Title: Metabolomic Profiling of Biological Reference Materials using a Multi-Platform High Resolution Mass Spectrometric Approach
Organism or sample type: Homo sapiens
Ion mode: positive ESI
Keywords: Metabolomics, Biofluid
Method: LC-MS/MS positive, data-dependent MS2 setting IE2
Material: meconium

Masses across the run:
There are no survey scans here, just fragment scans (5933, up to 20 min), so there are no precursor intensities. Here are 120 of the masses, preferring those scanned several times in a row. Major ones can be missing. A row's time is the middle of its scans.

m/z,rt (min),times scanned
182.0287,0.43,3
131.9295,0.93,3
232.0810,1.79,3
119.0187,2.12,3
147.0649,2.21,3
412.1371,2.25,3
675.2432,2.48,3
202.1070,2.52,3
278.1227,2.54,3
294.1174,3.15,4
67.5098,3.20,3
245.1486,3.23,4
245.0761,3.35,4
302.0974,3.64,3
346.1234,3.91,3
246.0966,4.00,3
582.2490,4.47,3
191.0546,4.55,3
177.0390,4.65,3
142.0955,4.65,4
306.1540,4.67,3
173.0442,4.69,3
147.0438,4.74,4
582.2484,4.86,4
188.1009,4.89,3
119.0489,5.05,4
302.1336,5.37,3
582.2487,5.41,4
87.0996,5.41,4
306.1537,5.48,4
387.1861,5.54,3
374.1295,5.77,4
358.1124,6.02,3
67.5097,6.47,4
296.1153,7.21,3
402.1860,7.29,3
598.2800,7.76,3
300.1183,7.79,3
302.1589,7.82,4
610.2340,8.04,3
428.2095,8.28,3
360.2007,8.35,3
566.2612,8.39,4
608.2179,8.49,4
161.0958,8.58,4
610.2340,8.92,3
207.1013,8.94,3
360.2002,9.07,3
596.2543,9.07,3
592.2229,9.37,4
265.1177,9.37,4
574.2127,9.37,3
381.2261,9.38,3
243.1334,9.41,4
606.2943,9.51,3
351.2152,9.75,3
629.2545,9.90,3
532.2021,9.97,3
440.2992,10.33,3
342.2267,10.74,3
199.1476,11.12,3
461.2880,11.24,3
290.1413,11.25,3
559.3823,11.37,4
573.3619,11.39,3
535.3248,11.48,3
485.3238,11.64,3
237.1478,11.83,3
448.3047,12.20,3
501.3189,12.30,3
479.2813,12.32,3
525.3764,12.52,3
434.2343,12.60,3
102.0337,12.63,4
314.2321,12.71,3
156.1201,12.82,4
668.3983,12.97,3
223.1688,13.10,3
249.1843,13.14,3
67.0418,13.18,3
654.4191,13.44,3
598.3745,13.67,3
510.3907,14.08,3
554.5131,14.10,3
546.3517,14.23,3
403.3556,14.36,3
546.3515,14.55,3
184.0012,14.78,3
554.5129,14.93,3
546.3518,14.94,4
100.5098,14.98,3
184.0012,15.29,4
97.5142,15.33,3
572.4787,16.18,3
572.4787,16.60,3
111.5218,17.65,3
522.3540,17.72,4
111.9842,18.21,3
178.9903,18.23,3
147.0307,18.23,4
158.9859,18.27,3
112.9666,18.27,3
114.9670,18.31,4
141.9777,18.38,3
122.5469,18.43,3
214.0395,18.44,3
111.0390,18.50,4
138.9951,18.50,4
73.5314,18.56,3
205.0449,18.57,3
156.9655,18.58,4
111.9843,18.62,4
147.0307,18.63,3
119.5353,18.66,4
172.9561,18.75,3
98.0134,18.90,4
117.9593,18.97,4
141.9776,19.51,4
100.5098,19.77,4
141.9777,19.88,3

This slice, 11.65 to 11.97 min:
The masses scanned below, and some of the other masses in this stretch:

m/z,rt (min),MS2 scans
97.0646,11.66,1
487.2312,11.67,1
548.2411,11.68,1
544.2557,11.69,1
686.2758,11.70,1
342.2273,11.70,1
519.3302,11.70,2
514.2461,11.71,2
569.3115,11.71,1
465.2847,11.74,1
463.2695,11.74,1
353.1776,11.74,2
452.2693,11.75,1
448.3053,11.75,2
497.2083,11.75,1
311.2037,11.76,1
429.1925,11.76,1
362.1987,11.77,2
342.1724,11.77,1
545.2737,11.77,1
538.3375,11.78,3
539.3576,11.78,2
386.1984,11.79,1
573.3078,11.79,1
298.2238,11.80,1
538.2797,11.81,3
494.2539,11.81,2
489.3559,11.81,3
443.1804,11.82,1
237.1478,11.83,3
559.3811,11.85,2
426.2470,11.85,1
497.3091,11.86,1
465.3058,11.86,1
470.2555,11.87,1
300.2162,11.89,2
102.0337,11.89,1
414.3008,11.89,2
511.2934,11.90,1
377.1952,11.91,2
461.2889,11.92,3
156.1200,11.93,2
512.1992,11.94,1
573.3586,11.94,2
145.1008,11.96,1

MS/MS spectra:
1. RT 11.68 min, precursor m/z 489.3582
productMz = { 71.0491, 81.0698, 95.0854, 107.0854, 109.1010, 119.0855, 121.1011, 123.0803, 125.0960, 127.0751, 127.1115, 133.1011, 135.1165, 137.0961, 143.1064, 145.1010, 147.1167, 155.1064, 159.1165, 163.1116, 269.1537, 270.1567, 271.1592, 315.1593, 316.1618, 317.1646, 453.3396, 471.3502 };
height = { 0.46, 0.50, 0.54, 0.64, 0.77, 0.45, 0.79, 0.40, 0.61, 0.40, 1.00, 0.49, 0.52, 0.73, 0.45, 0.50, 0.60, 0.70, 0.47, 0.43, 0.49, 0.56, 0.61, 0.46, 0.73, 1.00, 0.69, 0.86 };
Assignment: Ion formula C30H49O5+; adduct and structure open. Likely class: Prenol lipids.
Annotated peaks:
  163.1116 C11H15O+
  159.1165 C12H15+
  155.1064 C9H15O2+
  147.1167 C11H15+
  145.1010 C11H13+
  143.1064 C8H15O2+
  137.0961 C9H13O+
  135.1165 C10H15+
  133.1011 C10H13+
  127.1115 C8H15O+
  127.0751 C7H11O2+
  125.0960 C8H13O+
  123.0803 C8H11O+
  121.1011 C9H13+
  119.0855 C9H11+
  109.1010 C8H13+
  107.0854 C8H11+
  95.0854 C7H11+
  81.0698 C6H9+
  71.0491 C4H7O+

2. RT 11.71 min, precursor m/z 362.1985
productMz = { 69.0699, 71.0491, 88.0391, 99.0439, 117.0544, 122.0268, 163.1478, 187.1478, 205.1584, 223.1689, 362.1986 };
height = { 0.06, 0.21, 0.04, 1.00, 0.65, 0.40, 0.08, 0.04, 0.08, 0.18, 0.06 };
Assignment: Likely formula C17H31NO5S ([M+H]+, ion C17H32NO5S+).
Annotated peaks:
  362.1986 C17H32NO5S+ precursor
  223.1689 C14H23O2+
  205.1584 C14H21O+
  187.1478 C14H19+
  163.1478 C12H19+
  122.0268 C3H8NO2S+
  117.0544 C5H9O3+
  99.0439 C5H7O2+
  88.0391 C3H6NO2+
  71.0491 C4H7O+
  69.0699 C5H9+

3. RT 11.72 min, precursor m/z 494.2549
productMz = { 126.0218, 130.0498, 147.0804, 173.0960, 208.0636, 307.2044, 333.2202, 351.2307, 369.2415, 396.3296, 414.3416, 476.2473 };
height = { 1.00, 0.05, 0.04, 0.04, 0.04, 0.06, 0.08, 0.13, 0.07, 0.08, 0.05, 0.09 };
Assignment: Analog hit: taurohyocholic acid | CC(CCC(=O)NCCS(=O)(=O)O)C1CCC2C3C(O)C(O)C4CC(O)CCC4(C)C3CCC12C | [M+H-2H2O]+ | delta +13.9793 | +O -H2. Ion formula C26H40NO6S+. The formula is firmer than the structure.
Annotated peaks:
  476.2473 C26H38NO5S+ loss of H2O
  369.2415 C24H33O3+
  351.2307 C24H31O2+
  333.2202 C24H29O+
  208.0636 C7H14NO4S+
  173.0960 C12H13O+
  147.0804 C10H11O+
  126.0218 C2H8NO3S+

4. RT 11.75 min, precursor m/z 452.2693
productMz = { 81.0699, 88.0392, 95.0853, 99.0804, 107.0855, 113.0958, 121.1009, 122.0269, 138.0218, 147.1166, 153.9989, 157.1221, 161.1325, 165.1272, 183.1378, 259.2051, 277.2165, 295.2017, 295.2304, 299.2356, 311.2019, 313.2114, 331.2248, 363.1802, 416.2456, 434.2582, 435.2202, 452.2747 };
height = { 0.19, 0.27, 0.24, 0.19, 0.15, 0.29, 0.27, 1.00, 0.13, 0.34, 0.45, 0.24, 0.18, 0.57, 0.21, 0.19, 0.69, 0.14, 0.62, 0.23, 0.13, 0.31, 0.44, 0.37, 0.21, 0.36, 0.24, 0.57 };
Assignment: Losses from the precursor: H2O to 434.2582. Low-mass fragments fit 165.1272 C11H17O+, 161.1325 C12H17+, 157.1221 C9H17O2+, 147.1166 C11H15+, 121.1009 C9H13+, 113.0958 C7H13O+, 107.0855 C8H11+, 99.0804 C6H11O+, 95.0853 C7H11+, 88.0392 C3H6NO2+, 81.0699 C6H9+. Formula: undetermined. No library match.

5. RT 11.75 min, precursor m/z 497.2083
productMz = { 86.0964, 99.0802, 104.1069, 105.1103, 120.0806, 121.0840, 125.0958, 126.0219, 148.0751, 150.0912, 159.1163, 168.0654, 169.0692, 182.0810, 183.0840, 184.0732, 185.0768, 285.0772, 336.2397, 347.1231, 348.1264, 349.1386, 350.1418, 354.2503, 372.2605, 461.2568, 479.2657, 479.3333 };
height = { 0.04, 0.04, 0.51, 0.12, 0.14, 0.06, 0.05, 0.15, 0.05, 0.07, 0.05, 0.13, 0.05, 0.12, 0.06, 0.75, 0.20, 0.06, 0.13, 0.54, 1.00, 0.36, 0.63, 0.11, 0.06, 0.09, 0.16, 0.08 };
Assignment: Low-mass fragments fit 168.0654 C8H10NO3+, 150.0912 C9H12NO+, 120.0806 C8H10N+, 104.1069 C5H14NO+. Formula: undetermined. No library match.

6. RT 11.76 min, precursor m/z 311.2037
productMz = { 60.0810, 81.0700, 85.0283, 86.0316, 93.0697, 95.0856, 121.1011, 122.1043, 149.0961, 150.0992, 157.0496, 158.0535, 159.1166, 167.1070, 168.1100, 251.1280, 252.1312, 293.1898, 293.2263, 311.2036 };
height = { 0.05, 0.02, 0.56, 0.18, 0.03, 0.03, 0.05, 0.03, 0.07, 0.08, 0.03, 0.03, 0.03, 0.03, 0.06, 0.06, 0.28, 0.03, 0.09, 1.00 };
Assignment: Losses from the precursor: C3H9N to 252.1312. Low-mass fragments fit 167.1070 C10H15O2+, 149.0961 C10H13O+, 121.1011 C9H13+, 93.0697 C7H9+, 85.0283 C4H5O2+, 60.0810 C3H10N+. Formula: undetermined. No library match.

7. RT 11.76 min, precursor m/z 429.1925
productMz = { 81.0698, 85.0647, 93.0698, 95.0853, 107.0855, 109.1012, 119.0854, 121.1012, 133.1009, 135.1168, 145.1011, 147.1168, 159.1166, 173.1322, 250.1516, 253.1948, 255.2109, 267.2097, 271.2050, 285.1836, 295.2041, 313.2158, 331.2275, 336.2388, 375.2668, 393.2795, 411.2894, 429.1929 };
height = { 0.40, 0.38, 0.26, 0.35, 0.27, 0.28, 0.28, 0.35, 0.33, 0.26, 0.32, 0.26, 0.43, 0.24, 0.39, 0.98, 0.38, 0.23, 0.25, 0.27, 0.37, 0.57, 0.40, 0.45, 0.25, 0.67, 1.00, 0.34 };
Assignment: Likely formula C21H32O7S ([M+H]+, ion C21H33O7S+). This scan alone may not settle the call.
Annotated peaks:
  429.1929 C21H33O7S+ precursor
  331.2275 C21H31O3+ loss of H2O4S
  285.1836 C19H25O2+
  271.2050 C19H27O+
  267.2097 C20H27+
  255.2109 C19H27+
  253.1948 C19H25+
  173.1322 C13H17+
  159.1166 C12H15+
  147.1168 C11H15+
  145.1011 C11H13+
  135.1168 C10H15+
  133.1009 C10H13+
  121.1012 C9H13+
  119.0854 C9H11+
  109.1012 C8H13+
  107.0855 C8H11+
  95.0853 C7H11+
  93.0698 C7H9+
  85.0647 C5H9O+
  81.0698 C6H9+

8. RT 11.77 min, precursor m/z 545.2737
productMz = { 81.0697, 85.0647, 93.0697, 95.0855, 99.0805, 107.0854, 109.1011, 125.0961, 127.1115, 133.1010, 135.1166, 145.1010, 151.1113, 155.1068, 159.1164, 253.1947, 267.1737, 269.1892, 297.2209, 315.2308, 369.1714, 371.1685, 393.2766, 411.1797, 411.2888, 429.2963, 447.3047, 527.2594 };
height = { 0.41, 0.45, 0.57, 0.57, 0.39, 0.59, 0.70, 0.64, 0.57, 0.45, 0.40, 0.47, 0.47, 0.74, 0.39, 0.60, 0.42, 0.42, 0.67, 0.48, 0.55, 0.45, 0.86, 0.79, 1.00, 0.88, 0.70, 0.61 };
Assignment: Ion formula probably C30H41O9+.
Annotated peaks:
  411.2888 C27H39O3+
  411.1797 C24H27O6+
  371.1685 C18H27O8+
  315.2308 C21H31O2+
  297.2209 C21H29O+
  269.1892 C19H25O+
  267.1737 C19H23O+
  253.1947 C19H25+
  159.1164 C12H15+
  155.1068 C9H15O2+
  151.1113 C10H15O+
  145.1010 C11H13+
  135.1166 C10H15+
  133.1010 C10H13+
  127.1115 C8H15O+
  125.0961 C8H13O+
  109.1011 C8H13+
  107.0854 C8H11+
  99.0805 C6H11O+
  95.0855 C7H11+
  93.0697 C7H9+
  85.0647 C5H9O+
  81.0697 C6H9+

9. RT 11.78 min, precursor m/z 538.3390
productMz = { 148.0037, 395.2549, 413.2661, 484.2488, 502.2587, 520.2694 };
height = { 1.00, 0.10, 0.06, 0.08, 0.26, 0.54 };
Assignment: Likely formula C29H47NO8 ([M+H]+, ion C29H48NO8+). This scan alone may not settle the call.

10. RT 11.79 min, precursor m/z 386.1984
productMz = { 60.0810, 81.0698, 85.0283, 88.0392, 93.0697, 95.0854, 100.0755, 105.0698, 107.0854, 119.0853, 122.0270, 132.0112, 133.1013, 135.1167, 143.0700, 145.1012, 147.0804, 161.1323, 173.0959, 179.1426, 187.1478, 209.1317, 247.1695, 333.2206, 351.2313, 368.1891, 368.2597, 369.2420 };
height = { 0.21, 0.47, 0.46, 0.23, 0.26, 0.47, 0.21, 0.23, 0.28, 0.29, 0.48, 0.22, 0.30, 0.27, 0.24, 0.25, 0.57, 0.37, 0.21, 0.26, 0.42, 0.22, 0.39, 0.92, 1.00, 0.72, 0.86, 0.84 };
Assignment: Ion formula probably C19H32NO5S+. This scan alone may not settle the call.
Annotated peaks:
  368.1891 C19H30NO4S+ loss of H2O
  247.1695 C16H23O2+
  209.1317 C16H17+
  187.1478 C14H19+
  179.1426 C12H19O+
  173.0959 C12H13O+
  161.1323 C12H17+
  147.0804 C10H11O+
  145.1012 C11H13+
  143.0700 C7H11O3+
  135.1167 C10H15+
  133.1013 C10H13+
  132.0112 C4H6NO2S+
  122.0270 C3H8NO2S+
  119.0853 C9H11+
  107.0854 C8H11+
  105.0698 C8H9+
  100.0755 C5H10NO+
  95.0854 C7H11+
  93.0697 C7H9+
  88.0392 C3H6NO2+
  85.0283 C4H5O2+
  81.0698 C6H9+
  60.0810 C3H10N+

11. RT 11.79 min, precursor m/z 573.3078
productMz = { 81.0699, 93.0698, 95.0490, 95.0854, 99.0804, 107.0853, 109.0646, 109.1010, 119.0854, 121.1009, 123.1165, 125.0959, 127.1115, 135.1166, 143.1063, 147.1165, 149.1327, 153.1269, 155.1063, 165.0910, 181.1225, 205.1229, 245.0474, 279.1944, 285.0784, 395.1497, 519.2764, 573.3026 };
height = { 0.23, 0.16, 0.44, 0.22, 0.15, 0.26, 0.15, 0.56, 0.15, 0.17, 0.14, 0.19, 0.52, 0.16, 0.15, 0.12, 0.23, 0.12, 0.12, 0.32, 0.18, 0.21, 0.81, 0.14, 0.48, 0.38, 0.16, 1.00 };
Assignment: Losses from the precursor: 3 H2O to 519.2764. Low-mass fragments fit 165.0910 C10H13O2+, 155.1063 C9H15O2+, 153.1269 C10H17O+, 149.1327 C11H17+, 147.1165 C11H15+, 143.1063 C8H15O2+, 135.1166 C10H15+, 127.1115 C8H15O+, 125.0959 C8H13O+, 123.1165 C9H15+, 121.1009 C9H13+, 119.0854 C9H11+, 109.1010 C8H13+, 109.0646 C7H9O+, 107.0853 C8H11+, 99.0804 C6H11O+, 95.0854 C7H11+, 95.0490 C6H7O+, 93.0698 C7H9+, 81.0699 C6H9+. Formula: undetermined. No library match.

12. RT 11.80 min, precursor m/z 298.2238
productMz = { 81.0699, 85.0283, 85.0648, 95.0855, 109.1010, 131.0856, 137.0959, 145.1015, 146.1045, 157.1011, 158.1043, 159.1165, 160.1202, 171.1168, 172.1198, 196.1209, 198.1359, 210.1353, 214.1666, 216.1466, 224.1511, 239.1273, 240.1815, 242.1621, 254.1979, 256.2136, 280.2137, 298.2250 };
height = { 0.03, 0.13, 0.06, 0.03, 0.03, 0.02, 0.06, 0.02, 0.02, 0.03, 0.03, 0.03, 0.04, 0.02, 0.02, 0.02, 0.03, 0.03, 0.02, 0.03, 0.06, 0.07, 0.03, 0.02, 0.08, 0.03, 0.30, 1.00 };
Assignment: Losses from the precursor: H2O to 280.2137. Low-mass fragments fit 159.1165 C12H15+, 145.1015 C11H13+, 131.0856 C10H11+, 109.1010 C8H13+, 95.0855 C7H11+, 85.0648 C5H9O+, 85.0283 C4H5O2+, 81.0699 C6H9+. Formula: undetermined. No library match.

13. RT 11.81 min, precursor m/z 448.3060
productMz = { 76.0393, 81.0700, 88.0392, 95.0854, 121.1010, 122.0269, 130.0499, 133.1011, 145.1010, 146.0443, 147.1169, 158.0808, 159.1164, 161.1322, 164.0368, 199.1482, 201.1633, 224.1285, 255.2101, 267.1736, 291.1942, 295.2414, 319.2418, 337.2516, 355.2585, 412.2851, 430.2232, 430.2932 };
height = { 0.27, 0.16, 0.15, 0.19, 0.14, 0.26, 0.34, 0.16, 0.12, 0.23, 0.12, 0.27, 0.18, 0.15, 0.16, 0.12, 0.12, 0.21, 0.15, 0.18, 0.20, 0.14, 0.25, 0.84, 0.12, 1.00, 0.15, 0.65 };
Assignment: Ion formula C26H42NO5+; adduct and structure open. Likely class: Steroids and steroid derivatives.
Annotated peaks:
  430.2932 C26H40NO4+ loss of H2O
  412.2851 C26H38NO3+ loss of 2 H2O
  337.2516 C24H33O+
  319.2418 C24H31+
  295.2414 C22H31+
  291.1942 C18H27O3+
  255.2101 C19H27+
  224.1285 C12H18NO3+
  201.1633 C15H21+
  199.1482 C15H19+
  161.1322 C12H17+
  159.1164 C12H15+
  158.0808 C7H12NO3+
  147.1169 C11H15+
  146.0443 C5H8NO4+
  145.1010 C11H13+
  133.1011 C10H13+
  130.0499 C5H8NO3+
  121.1010 C9H13+
  95.0854 C7H11+
  88.0392 C3H6NO2+
  81.0700 C6H9+
  76.0393 C2H6NO2+

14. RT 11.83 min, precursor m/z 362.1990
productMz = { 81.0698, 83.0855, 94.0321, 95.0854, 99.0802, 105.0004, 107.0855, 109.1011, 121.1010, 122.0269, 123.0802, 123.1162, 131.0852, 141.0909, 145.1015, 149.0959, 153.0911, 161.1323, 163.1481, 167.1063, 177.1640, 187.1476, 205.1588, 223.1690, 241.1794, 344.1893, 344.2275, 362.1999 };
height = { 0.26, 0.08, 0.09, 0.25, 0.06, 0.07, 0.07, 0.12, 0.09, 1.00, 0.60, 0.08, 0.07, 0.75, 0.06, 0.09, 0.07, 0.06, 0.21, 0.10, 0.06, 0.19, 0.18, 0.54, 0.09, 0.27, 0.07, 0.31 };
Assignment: Ion formula probably C17H32NO5S+.
Annotated peaks:
  362.1999 C17H32NO5S+ precursor
  344.1893 C17H30NO4S+ loss of H2O
  241.1794 C14H25O3+
  223.1690 C14H23O2+
  205.1588 C14H21O+
  187.1476 C14H19+
  177.1640 C13H21+
  167.1063 C10H15O2+
  163.1481 C12H19+
  161.1323 C12H17+
  153.0911 C9H13O2+
  149.0959 C10H13O+
  145.1015 C11H13+
  141.0909 C8H13O2+
  131.0852 C10H11+
  123.1162 C9H15+
  123.0802 C8H11O+
  122.0269 C3H8NO2S+
  121.1010 C9H13+
  109.1011 C8H13+
  107.0855 C8H11+
  105.0004 C3H5O2S+
  99.0802 C6H11O+
  95.0854 C7H11+
  94.0321 C2H8NOS+
  83.0855 C6H11+
  81.0698 C6H9+

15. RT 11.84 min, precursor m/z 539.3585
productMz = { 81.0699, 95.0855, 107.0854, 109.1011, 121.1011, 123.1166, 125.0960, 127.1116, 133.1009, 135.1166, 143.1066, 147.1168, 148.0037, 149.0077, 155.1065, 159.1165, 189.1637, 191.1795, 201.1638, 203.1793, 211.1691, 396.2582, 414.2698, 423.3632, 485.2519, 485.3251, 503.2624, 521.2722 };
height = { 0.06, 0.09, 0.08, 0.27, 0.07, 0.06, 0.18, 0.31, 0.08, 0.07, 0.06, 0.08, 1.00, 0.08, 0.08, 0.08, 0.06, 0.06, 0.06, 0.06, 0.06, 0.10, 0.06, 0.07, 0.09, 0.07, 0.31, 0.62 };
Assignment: Low-mass fragments fit 159.1165 C12H15+, 155.1065 C9H15O2+, 147.1168 C11H15+, 143.1066 C8H15O2+, 135.1166 C10H15+, 133.1009 C10H13+, 127.1116 C8H15O+, 125.0960 C8H13O+, 123.1166 C9H15+, 121.1011 C9H13+, 109.1011 C8H13+, 107.0854 C8H11+, 95.0855 C7H11+, 81.0699 C6H9+. Formula: undetermined. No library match.

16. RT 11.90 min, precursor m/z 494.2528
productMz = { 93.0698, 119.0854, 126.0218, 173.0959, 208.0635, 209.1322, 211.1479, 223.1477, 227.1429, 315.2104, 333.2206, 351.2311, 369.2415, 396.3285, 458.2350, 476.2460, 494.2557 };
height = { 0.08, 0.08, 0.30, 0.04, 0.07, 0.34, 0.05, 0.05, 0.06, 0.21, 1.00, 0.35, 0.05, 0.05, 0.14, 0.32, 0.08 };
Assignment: Low-mass fragments fit 119.0854 C9H11+, 93.0698 C7H9+. Candidate ion formulas, none certain: C24H41NNaO6S+, score 0.10. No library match.

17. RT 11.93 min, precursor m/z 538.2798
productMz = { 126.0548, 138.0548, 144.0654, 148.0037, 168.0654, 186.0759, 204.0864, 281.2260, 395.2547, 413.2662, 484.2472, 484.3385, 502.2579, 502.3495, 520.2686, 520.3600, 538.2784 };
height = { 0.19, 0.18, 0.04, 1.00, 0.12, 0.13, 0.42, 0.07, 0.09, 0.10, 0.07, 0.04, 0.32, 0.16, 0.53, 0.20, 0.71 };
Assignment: Likely formula C26H45NO7S ([M+Na]+, ion C26H45NNaO7S+).
Candidates for C26H45NO7S [M+Na]+, with the chance of each:
  taurohyocholic acid, CC(CCC(=O)NCCS(=O)(=O)O)C1CCC2C3C(O)C(O)C4CC(O)CCC4(C)C3CCC12C 7%
  CC(CCC(=O)NCCS(=O)(=O)O)C1CCC2C3CC(O)C4CC(O)CCC4(C)C3CC(O)C12C 5%
  CC(CCC(=O)NCCS(=O)(=O)O)C1CCC2C3(O)CCC4CC(O)CCC4(C)C3CC(O)C12C 5%
  other 83%
Annotated peaks:
  538.2784 C26H45NNaO7S+ precursor
  520.2686 C26H43NNaO6S+ loss of H2O
  413.2662 C24H38NaO4+
  204.0864 C8H14NO5+
  186.0759 C8H12NO4+
  168.0654 C8H10NO3+
  148.0037 C2H7NNaO3S+
  144.0654 C6H10NO3+
  138.0548 C7H8NO2+
  126.0548 C6H8NO2+

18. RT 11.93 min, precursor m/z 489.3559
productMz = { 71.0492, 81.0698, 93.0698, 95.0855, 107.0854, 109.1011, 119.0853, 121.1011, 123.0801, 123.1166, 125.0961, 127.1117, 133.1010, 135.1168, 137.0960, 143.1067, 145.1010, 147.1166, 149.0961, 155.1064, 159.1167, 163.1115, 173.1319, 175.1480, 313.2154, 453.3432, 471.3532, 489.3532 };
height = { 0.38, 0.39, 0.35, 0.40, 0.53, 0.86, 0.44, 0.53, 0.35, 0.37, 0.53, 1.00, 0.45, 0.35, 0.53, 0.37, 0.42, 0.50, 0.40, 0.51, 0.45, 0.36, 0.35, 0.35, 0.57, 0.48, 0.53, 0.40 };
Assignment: Ion formula C30H49O5+; adduct and structure open.
Annotated peaks:
  489.3532 C30H49O5+ precursor
  313.2154 C21H29O2+
  175.1480 C13H19+
  173.1319 C13H17+
  163.1115 C11H15O+
  159.1167 C12H15+
  155.1064 C9H15O2+
  149.0961 C10H13O+
  147.1166 C11H15+
  145.1010 C11H13+
  143.1067 C8H15O2+
  137.0960 C9H13O+
  135.1168 C10H15+
  133.1010 C10H13+
  127.1117 C8H15O+
  125.0961 C8H13O+
  123.1166 C9H15+
  123.0801 C8H11O+
  121.1011 C9H13+
  119.0853 C9H11+
  109.1011 C8H13+
  107.0854 C8H11+
  95.0855 C7H11+
  93.0698 C7H9+
  81.0698 C6H9+
  71.0492 C4H7O+

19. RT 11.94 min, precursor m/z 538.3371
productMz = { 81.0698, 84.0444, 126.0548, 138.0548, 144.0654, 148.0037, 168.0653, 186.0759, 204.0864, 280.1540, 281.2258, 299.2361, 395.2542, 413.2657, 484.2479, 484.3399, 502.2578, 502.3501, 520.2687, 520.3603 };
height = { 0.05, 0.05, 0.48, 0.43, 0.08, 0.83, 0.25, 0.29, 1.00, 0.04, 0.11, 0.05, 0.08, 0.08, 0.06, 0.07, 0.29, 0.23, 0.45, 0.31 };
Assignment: Likely formula C29H47NO8 ([M+H]+, ion C29H48NO8+).
Annotated peaks:
  299.2361 C21H31O+
  281.2258 C21H29+
  280.1540 C15H22NO4+
  204.0864 C8H14NO5+
  186.0759 C8H12NO4+
  168.0653 C8H10NO3+
  144.0654 C6H10NO3+
  138.0548 C7H8NO2+
  126.0548 C6H8NO2+
  84.0444 C4H6NO+
  81.0698 C6H9+

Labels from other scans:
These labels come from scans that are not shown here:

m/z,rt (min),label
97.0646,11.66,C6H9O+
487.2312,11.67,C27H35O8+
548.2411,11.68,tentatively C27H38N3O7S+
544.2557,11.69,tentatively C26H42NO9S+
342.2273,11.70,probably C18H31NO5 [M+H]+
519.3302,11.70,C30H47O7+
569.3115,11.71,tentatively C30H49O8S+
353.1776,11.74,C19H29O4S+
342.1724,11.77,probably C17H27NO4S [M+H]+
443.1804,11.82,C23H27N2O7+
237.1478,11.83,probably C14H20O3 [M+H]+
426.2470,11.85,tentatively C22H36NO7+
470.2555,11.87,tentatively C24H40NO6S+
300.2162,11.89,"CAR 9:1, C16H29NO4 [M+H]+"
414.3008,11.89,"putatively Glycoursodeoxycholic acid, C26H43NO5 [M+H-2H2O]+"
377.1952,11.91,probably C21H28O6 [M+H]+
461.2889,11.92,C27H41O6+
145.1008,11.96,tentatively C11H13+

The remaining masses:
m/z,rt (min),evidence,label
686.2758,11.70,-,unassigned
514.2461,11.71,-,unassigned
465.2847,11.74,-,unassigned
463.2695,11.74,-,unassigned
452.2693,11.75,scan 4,unassigned
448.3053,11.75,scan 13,C26H42NO5+
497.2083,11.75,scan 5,unassigned
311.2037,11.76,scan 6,unassigned
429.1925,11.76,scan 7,probably C21H32O7S [M+H]+
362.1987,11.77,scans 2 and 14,probably C17H31NO5S [M+H]+
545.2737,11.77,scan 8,tentatively C30H41O9+
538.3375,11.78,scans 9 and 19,probably C29H47NO8 [M+H]+
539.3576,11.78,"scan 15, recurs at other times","unassigned (perhaps background, or a peak's tail)"
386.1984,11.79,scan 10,tentatively C19H32NO5S+
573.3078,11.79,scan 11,unassigned
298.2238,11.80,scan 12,unassigned
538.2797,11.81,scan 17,probably C26H45NO7S [M+Na]+
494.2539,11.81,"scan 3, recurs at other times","C26H40NO6S+ (perhaps background, or a peak's tail)"
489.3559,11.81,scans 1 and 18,C30H49O5+
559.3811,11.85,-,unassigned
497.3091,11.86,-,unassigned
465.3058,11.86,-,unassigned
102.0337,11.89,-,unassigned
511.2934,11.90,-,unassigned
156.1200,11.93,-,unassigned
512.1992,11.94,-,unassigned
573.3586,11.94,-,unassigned